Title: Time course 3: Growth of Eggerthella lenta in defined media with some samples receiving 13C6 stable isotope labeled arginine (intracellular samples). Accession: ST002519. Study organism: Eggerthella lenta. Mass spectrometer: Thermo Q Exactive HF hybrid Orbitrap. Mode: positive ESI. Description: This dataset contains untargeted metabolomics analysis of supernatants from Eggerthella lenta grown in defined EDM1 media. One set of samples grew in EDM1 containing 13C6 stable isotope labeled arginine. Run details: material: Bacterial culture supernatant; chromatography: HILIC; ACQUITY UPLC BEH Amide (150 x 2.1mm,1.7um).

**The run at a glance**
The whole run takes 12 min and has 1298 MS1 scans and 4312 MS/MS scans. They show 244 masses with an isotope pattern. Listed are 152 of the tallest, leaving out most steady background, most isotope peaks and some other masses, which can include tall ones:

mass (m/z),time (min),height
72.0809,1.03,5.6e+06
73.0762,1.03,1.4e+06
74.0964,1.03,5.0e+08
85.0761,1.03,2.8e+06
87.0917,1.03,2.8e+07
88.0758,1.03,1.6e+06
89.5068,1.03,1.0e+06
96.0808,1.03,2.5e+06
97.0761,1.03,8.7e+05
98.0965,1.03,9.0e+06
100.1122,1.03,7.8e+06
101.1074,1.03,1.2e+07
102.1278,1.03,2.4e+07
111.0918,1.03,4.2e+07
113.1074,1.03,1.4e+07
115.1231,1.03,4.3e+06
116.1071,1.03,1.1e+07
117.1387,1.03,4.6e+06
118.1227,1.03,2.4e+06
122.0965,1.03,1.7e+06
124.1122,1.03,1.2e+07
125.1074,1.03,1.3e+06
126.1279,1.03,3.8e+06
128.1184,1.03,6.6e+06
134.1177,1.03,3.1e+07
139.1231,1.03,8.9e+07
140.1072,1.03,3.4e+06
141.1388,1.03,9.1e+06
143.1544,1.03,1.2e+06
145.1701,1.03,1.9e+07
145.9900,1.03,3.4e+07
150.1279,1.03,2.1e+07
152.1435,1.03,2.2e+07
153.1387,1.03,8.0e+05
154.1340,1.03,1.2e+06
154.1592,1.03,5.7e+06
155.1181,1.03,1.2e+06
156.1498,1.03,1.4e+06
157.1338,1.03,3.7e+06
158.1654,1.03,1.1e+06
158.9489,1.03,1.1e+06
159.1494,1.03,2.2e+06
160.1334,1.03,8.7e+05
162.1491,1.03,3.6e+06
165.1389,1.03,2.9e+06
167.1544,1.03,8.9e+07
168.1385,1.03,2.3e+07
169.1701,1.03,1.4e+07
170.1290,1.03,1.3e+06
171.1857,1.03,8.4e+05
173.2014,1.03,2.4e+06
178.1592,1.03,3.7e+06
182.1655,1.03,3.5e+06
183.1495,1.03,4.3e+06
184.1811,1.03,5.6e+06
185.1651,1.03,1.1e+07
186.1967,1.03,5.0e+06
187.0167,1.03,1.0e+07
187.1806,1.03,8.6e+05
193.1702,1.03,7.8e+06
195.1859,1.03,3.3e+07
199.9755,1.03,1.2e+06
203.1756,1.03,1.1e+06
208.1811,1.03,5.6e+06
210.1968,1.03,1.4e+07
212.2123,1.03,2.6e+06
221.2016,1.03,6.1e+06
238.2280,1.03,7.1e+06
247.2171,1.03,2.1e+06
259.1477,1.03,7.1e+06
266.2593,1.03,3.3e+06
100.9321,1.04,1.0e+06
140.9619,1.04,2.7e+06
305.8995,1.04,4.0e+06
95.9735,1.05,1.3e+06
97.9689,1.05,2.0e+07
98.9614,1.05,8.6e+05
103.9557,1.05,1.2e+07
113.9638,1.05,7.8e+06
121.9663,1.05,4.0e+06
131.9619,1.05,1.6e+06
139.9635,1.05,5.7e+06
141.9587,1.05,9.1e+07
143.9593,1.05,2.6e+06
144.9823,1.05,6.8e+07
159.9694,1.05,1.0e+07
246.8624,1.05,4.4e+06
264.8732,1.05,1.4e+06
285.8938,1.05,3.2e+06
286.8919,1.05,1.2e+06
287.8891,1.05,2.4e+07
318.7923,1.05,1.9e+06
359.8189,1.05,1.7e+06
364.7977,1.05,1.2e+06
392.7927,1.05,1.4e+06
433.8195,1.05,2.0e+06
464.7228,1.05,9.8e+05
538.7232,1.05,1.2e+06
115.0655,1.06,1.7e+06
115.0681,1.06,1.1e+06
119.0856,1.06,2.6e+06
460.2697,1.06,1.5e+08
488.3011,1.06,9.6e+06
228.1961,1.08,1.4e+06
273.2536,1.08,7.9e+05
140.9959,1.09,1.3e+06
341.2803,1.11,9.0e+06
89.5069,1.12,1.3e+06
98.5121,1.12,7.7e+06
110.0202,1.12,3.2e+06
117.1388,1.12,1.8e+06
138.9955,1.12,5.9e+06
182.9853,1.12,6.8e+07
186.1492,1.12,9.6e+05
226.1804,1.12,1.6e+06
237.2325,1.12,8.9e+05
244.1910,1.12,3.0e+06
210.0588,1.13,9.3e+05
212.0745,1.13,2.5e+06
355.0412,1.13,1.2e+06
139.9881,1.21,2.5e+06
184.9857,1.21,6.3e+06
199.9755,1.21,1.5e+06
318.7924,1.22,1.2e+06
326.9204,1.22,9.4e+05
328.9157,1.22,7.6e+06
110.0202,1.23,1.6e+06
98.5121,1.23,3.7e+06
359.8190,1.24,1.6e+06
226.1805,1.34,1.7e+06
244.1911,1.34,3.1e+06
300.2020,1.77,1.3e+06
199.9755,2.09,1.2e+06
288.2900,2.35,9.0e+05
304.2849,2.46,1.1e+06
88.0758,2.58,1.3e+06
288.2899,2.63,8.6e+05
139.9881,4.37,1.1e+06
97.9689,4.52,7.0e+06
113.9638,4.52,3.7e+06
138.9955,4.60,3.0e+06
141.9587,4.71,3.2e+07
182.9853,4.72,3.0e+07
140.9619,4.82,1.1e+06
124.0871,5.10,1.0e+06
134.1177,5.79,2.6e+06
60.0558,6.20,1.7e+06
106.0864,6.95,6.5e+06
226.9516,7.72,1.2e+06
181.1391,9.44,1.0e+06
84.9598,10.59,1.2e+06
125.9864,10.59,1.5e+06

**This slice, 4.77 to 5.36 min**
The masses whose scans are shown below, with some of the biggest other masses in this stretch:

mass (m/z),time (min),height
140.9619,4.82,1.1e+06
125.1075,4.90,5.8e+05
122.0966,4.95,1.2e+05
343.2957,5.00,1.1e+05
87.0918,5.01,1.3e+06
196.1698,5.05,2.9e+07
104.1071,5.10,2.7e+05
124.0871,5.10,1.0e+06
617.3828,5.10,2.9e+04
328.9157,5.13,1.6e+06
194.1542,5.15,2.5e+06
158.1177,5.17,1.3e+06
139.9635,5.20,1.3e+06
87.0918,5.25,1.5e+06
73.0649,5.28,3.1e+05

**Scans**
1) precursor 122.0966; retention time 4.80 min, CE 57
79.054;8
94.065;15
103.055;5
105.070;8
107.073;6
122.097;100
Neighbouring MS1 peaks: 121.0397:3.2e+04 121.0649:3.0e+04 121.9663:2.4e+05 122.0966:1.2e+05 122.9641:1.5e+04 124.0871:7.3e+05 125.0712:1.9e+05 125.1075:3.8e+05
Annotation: Ion C8H12N+, likely [M+H]+ of C8H11N; structure open. Confidence 0.98. Class: Benzene and substituted derivatives.
Chance of each structure for C8H11N [M+H]+:
- 2-Ethylaniline, CCc1ccccc1N: 48%
- 4-ethylaniline, CCc1ccc(N)cc1: 11%
- other: 41%
Peaks:
- 122.097: precursor
- 107.073: C7H9N+•
- 105.070: C8H9+
- 94.065: C6H8N+
- 79.054: C6H7+

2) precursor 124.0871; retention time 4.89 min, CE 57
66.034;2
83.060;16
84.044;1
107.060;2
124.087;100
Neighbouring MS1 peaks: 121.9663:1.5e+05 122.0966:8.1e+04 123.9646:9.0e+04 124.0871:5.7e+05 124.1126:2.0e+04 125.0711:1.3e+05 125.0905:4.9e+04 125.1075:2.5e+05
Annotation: Ion formula C6H10N3+; adduct and structure open. Confidence 1.00.
Peaks:
- 124.087: precursor
- 107.060: C6H7N2+
- 83.060: C4H7N2+
- 66.034: C4H4N+

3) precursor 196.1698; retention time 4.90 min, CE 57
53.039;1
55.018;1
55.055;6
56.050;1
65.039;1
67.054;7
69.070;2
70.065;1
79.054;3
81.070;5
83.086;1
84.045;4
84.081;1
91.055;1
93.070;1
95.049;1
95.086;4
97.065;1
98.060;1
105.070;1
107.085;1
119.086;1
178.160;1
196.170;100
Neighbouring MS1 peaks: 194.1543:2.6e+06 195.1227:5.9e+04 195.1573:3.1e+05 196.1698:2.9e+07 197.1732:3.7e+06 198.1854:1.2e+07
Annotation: Ion C12H22NO+, likely [M+H]+ of C12H21NO; structure open. Confidence 0.74.
Chance of each structure for C12H21NO [M+H]+:
- 5-[(E)-oct-1-enyl]pyrrolidin-2-one, CCCCCCC=CC1CCC(=O)N1: 16%
- other: 84%
Peaks:
- 196.170: precursor
- 178.160: C12H20N+
- 119.086: C9H11+
- 107.085: C8H11+
- 105.070: C8H9+
- 98.060: C5H8NO+
- 97.065: C6H9O+
- 95.086: C7H11+
- 95.049: C6H7O+
- 93.070: C7H9+
- 91.055: C7H7+
- 84.081: C5H10N+
- 84.045: C4H6NO+
- 83.086: C6H11+
- 81.070: C6H9+
- 79.054: C6H7+
- 70.065: C4H8N+
- 69.070: C5H9+
- 67.054: C5H7+
- 65.039: C5H5+
- 56.050: C3H6N+
- 55.055: C4H7+
- 55.018: C3H3O+
- 53.039: C4H5+

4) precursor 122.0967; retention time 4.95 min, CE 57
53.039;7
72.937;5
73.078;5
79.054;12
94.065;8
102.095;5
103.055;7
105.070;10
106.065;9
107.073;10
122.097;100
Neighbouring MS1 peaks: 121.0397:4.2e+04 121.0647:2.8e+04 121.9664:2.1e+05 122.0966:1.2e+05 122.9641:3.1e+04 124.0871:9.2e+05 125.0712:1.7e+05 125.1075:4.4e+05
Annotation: Ion formula C8H12N+; adduct and structure open. Confidence 1.00.
Peaks:
- 122.097: precursor
- 107.073: C7H9N+•
- 106.065: C7H8N+
- 105.070: C8H9+
- 94.065: C6H8N+
- 79.054: C6H7+
- 53.039: C4H5+

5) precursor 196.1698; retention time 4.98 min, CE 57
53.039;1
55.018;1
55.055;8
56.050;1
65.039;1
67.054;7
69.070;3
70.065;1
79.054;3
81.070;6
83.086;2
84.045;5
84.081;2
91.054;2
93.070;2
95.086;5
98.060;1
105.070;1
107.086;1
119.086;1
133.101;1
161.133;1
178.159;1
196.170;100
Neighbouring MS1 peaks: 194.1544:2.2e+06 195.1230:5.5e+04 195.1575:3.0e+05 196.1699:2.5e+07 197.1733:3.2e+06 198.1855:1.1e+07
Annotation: Ion C12H22NO+, likely [M+H]+ of C12H21NO; structure open. Confidence 0.75.
Chance of each structure for C12H21NO [M+H]+:
- 5-[(E)-oct-1-enyl]pyrrolidin-2-one, CCCCCCC=CC1CCC(=O)N1: 16%
- other: 84%
Peaks:
- 196.170: precursor
- 178.159: C12H20N+
- 161.133: C12H17+
- 133.101: C10H13+
- 119.086: C9H11+
- 107.086: C8H11+
- 105.070: C8H9+
- 98.060: C5H8NO+
- 95.086: C7H11+
- 93.070: C7H9+
- 91.054: C7H7+
- 84.081: C5H10N+
- 84.045: C4H6NO+
- 83.086: C6H11+
- 81.070: C6H9+
- 79.054: C6H7+
- 70.065: C4H8N+
- 69.070: C5H9+
- 67.054: C5H7+
- 65.039: C5H5+
- 56.050: C3H6N+
- 55.055: C4H7+
- 55.018: C3H3O+
- 53.039: C4H5+

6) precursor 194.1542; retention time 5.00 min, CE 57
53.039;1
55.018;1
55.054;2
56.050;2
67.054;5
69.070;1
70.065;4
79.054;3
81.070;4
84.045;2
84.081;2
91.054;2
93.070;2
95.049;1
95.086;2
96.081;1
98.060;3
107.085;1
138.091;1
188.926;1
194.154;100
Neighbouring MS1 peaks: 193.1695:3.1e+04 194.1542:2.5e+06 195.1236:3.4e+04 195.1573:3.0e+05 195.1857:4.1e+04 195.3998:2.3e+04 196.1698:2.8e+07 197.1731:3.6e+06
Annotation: Ion C12H20NO+, likely [M+H]+ of C12H19NO; structure open. Confidence 0.86.
Chance of each structure for C12H19NO [M+H]+:
- 1-azatricyclo[7.3.1.05,13]tridecan-2-one, O=C1CCC2CCCC3CCCN1C32: 15%
- 4-methyl-9-azatricyclo[7.3.0.03,5]dodecan-8-one, CC1C2CCC(=O)N3CCCC3CC12: 6%
- C=CCC1CCCC(=O)N2CCCC12: 5%
- other: 74%
Peaks:
- 194.154: precursor
- 138.091: C8H12NO+
- 107.085: C8H11+
- 98.060: C5H8NO+
- 96.081: C6H10N+
- 95.086: C7H11+
- 95.049: C6H7O+
- 93.070: C7H9+
- 91.054: C7H7+
- 84.081: C5H10N+
- 84.045: C4H6NO+
- 81.070: C6H9+
- 79.054: C6H7+
- 70.065: C4H8N+
- 69.070: C5H9+
- 67.054: C5H7+
- 56.050: C3H6N+
- 55.054: C4H7+
- 55.018: C3H3O+
- 53.039: C4H5+

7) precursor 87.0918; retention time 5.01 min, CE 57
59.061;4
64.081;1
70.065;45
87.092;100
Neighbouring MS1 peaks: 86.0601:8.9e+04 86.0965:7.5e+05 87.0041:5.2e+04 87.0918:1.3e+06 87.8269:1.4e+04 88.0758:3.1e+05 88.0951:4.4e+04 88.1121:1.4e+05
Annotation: Ion C4H11N2+, likely [M+H]+ of C4H10N2; structure open. Confidence 0.95.
Chance of each structure for C4H10N2 [M+H]+:
- Piperazine, C1CNCCN1: 35%
- pyrrolidin-3-amine, NC1CCNC1: 20%
- other: 45%
Peaks:
- 87.092: precursor
- 70.065: C4H8N+
- 59.061: C2H7N2+

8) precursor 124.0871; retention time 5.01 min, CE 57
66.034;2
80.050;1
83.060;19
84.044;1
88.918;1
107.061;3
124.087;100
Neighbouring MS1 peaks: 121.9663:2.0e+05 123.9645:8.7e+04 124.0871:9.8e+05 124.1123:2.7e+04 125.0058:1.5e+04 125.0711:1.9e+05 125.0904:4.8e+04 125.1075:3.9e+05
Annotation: Ion formula C6H10N3+; adduct and structure open. Confidence 1.00. Class: Diazines.
Peaks:
- 124.087: precursor
- 107.061: C6H7N2+
- 83.060: C4H7N2+
- 66.034: C4H4N+

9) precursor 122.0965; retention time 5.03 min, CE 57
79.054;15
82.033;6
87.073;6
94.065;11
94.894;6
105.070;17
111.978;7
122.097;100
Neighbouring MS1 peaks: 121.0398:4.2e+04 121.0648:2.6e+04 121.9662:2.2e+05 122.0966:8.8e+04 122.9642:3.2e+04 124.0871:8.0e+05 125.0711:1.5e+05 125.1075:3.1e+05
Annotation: Ion C8H12N+, likely [M+H]+ of C8H11N; structure open. Confidence 0.99. Class: Benzene and substituted derivatives.
Chance of each structure for C8H11N [M+H]+:
- Phenethylamine, NCCc1ccccc1: 38%
- 4-ethylaniline, CCc1ccc(N)cc1: 4%
- other: 58%
Peaks:
- 122.097: precursor
- 105.070: C8H9+
- 94.065: C6H8N+
- 79.054: C6H7+

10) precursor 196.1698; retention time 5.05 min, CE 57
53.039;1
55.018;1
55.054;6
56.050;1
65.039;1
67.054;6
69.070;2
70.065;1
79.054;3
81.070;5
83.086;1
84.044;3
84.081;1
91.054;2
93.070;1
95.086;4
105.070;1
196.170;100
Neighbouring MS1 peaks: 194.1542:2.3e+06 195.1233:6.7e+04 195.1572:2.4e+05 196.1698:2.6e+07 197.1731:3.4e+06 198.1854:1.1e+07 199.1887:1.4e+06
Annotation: Ion C12H22NO+, likely [M+H]+ of C12H21NO; structure open. Confidence 0.75.
Chance of each structure for C12H21NO [M+H]+:
- 5-[(E)-oct-1-enyl]pyrrolidin-2-one, CCCCCCC=CC1CCC(=O)N1: 17%
- other: 83%
Peaks:
- 196.170: precursor
- 105.070: C8H9+
- 95.086: C7H11+
- 93.070: C7H9+
- 91.054: C7H7+
- 84.081: C5H10N+
- 84.044: C4H6NO+
- 83.086: C6H11+
- 81.070: C6H9+
- 79.054: C6H7+
- 70.065: C4H8N+
- 69.070: C5H9+
- 67.054: C5H7+
- 65.039: C5H5+
- 56.050: C3H6N+
- 55.054: C4H7+
- 55.018: C3H3O+
- 53.039: C4H5+

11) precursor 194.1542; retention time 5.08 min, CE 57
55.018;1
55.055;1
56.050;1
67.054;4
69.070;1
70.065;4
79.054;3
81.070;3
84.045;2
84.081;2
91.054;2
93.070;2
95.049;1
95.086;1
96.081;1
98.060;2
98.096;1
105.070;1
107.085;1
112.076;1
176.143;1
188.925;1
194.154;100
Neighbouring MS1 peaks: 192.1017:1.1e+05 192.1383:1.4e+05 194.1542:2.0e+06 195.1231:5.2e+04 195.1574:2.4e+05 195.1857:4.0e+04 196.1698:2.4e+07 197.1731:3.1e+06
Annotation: Ion C12H20NO+, likely [M+H]+ of C12H19NO; structure open. Confidence 0.86.
Chance of each structure for C12H19NO [M+H]+:
- 1-azatricyclo[7.3.1.05,13]tridecan-2-one, O=C1CCC2CCCC3CCCN1C32: 15%
- 4-methyl-9-azatricyclo[7.3.0.03,5]dodecan-8-one, CC1C2CCC(=O)N3CCCC3CC12: 6%
- C=CCC1CCCC(=O)N2CCCC12: 5%
- other: 74%
Peaks:
- 194.154: precursor
- 176.143: C12H18N+
- 112.076: C6H10NO+
- 107.085: C8H11+
- 105.070: C8H9+
- 98.096: C6H12N+
- 98.060: C5H8NO+
- 96.081: C6H10N+
- 95.086: C7H11+
- 95.049: C6H7O+
- 93.070: C7H9+
- 91.054: C7H7+
- 84.081: C5H10N+
- 84.045: C4H6NO+
- 81.070: C6H9+
- 79.054: C6H7+
- 70.065: C4H8N+
- 69.070: C5H9+
- 67.054: C5H7+
- 56.050: C3H6N+
- 55.055: C4H7+
- 55.018: C3H3O+

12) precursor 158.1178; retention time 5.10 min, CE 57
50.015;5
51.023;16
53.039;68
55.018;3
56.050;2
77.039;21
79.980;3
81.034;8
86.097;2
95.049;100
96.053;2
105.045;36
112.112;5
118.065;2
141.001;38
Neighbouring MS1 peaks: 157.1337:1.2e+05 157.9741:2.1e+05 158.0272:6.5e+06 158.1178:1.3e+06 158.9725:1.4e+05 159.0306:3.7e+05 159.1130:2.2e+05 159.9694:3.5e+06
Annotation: Ion formula C8H16NO2+; adduct and structure open. Confidence 0.98.
Peaks:
- 112.112: C7H14N+
- 95.049: C6H7O+
- 81.034: C5H5O+
- 77.039: C6H5+
- 53.039: C4H5+
- 51.023: C4H3+

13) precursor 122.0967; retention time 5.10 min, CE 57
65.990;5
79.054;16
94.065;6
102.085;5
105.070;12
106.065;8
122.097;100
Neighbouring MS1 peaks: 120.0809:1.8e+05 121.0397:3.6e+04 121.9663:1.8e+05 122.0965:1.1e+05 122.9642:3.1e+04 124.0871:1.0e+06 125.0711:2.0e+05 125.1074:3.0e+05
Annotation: Ion C8H12N+, likely [M+H]+ of C8H11N; structure open. Confidence 0.96.
Chance of each structure for C8H11N [M+H]+:
- 2-Ethylaniline, CCc1ccccc1N: 21%
- 4-ethylaniline, CCc1ccc(N)cc1: 3%
- 2,5-Xylidine, Cc1ccc(C)c(N)c1: 3%
- other: 73%
Peaks:
- 122.097: precursor
- 106.065: C7H8N+
- 105.070: C8H9+
- 94.065: C6H8N+
- 79.054: C6H7+

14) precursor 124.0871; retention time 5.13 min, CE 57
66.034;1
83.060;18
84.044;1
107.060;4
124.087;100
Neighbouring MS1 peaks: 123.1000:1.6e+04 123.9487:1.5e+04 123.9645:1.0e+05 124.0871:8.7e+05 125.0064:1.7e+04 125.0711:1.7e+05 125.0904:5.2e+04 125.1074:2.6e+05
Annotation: Ion formula C6H10N3+; adduct and structure open. Confidence 1.00.
Peaks:
- 124.087: precursor
- 107.060: C6H7N2+
- 83.060: C4H7N2+
- 66.034: C4H4N+

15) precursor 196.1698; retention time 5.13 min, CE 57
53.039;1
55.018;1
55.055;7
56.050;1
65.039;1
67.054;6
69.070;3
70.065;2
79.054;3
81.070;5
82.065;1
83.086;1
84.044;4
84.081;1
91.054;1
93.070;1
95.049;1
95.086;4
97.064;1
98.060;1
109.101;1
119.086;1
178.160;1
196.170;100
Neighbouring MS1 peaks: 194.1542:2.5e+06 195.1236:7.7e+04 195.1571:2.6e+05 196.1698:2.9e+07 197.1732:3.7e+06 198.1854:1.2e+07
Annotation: Ion C12H22NO+, likely [M+H]+ of C12H21NO; structure open. Confidence 0.75.
Chance of each structure for C12H21NO [M+H]+:
- 5-[(E)-oct-1-enyl]pyrrolidin-2-one, CCCCCCC=CC1CCC(=O)N1: 16%
- other: 84%
Peaks:
- 196.170: precursor
- 178.160: C12H20N+
- 119.086: C9H11+
- 109.101: C8H13+
- 98.060: C5H8NO+
- 97.064: C6H9O+
- 95.086: C7H11+
- 95.049: C6H7O+
- 93.070: C7H9+
- 91.054: C7H7+
- 84.081: C5H10N+
- 84.044: C4H6NO+
- 83.086: C6H11+
- 82.065: C5H8N+
- 81.070: C6H9+
- 79.054: C6H7+
- 70.065: C4H8N+
- 69.070: C5H9+
- 67.054: C5H7+
- 65.039: C5H5+
- 56.050: C3H6N+
- 55.055: C4H7+
- 55.018: C3H3O+
- 53.039: C4H5+

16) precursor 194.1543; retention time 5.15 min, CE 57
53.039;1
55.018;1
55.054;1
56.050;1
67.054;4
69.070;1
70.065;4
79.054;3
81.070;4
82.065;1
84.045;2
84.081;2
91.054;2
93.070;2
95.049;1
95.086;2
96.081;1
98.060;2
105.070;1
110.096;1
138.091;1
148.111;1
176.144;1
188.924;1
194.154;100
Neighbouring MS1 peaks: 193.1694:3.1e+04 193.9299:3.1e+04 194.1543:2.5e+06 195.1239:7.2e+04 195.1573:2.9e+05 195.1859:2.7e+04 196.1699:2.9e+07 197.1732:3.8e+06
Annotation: Ion C12H20NO+, likely [M+H]+ of C12H19NO; structure open. Confidence 0.86.
Chance of each structure for C12H19NO [M+H]+:
- 1-azatricyclo[7.3.1.05,13]tridecan-2-one, O=C1CCC2CCCC3CCCN1C32: 15%
- 4-methyl-9-azatricyclo[7.3.0.03,5]dodecan-8-one, CC1C2CCC(=O)N3CCCC3CC12: 6%
- C=CCC1CCCC(=O)N2CCCC12: 5%
- other: 74%
Peaks:
- 194.154: precursor
- 176.144: C12H18N+
- 148.111: C10H14N+
- 138.091: C8H12NO+
- 110.096: C7H12N+
- 105.070: C8H9+
- 98.060: C5H8NO+
- 96.081: C6H10N+
- 95.086: C7H11+
- 95.049: C6H7O+
- 93.070: C7H9+
- 91.054: C7H7+
- 84.081: C5H10N+
- 84.045: C4H6NO+
- 82.065: C5H8N+
- 81.070: C6H9+
- 79.054: C6H7+
- 70.065: C4H8N+
- 69.070: C5H9+
- 67.054: C5H7+
- 56.050: C3H6N+
- 55.054: C4H7+
- 55.018: C3H3O+
- 53.039: C4H5+

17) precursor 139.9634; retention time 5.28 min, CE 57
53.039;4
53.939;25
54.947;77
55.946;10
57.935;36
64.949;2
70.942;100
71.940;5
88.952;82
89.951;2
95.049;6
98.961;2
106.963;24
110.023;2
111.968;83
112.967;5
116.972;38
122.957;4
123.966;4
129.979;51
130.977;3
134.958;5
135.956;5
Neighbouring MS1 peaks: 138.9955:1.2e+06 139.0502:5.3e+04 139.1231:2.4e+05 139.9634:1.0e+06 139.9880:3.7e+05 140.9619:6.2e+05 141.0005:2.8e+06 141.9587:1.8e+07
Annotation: Likely inorganic or metal-containing ion. Confidence 0.80.

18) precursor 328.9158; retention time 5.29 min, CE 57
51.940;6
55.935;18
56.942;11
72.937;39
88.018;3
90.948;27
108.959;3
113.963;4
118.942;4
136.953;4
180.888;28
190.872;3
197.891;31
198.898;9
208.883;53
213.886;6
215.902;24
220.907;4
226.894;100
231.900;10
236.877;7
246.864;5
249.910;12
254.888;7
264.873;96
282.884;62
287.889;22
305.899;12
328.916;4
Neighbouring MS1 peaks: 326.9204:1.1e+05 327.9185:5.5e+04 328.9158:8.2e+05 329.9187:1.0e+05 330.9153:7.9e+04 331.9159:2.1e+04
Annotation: Likely inorganic or metal-containing ion. Confidence 0.80.

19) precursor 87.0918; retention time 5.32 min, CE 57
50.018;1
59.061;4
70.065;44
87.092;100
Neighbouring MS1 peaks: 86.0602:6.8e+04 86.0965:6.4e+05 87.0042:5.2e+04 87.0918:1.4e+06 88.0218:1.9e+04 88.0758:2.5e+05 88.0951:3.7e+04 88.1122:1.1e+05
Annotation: Ion C4H11N2+, likely [M+H]+ of C4H10N2; structure open. Confidence 0.75.
Peaks:
- 87.092: precursor
- 70.065: C4H8N+
- 59.061: C2H7N2+

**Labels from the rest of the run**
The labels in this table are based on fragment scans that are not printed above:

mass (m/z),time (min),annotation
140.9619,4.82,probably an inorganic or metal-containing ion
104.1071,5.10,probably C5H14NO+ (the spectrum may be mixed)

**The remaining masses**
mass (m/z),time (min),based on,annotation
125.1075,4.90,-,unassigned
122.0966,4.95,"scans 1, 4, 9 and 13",probably C8H11N [M+H]+
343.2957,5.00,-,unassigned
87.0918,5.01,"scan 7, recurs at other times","probably C4H10N2 [M+H]+ (perhaps background, or a peak's tail)"
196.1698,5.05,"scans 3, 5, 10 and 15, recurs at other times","probably C12H21NO [M+H]+ (perhaps background, or a peak's tail)"
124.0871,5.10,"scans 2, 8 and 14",C6H10N3+
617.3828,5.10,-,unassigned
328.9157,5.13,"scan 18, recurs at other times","probably an inorganic or metal-containing ion (perhaps background, or a peak's tail)"
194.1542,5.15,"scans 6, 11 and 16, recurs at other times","probably C12H19NO [M+H]+ (perhaps background, or a peak's tail)"
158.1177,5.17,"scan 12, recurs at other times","C8H16NO2+ (perhaps background, or a peak's tail)"
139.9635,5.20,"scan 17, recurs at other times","probably an inorganic or metal-containing ion (perhaps background, or a peak's tail)"
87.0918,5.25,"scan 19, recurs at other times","probably C4H10N2 [M+H]+ (perhaps background, or a peak's tail)"
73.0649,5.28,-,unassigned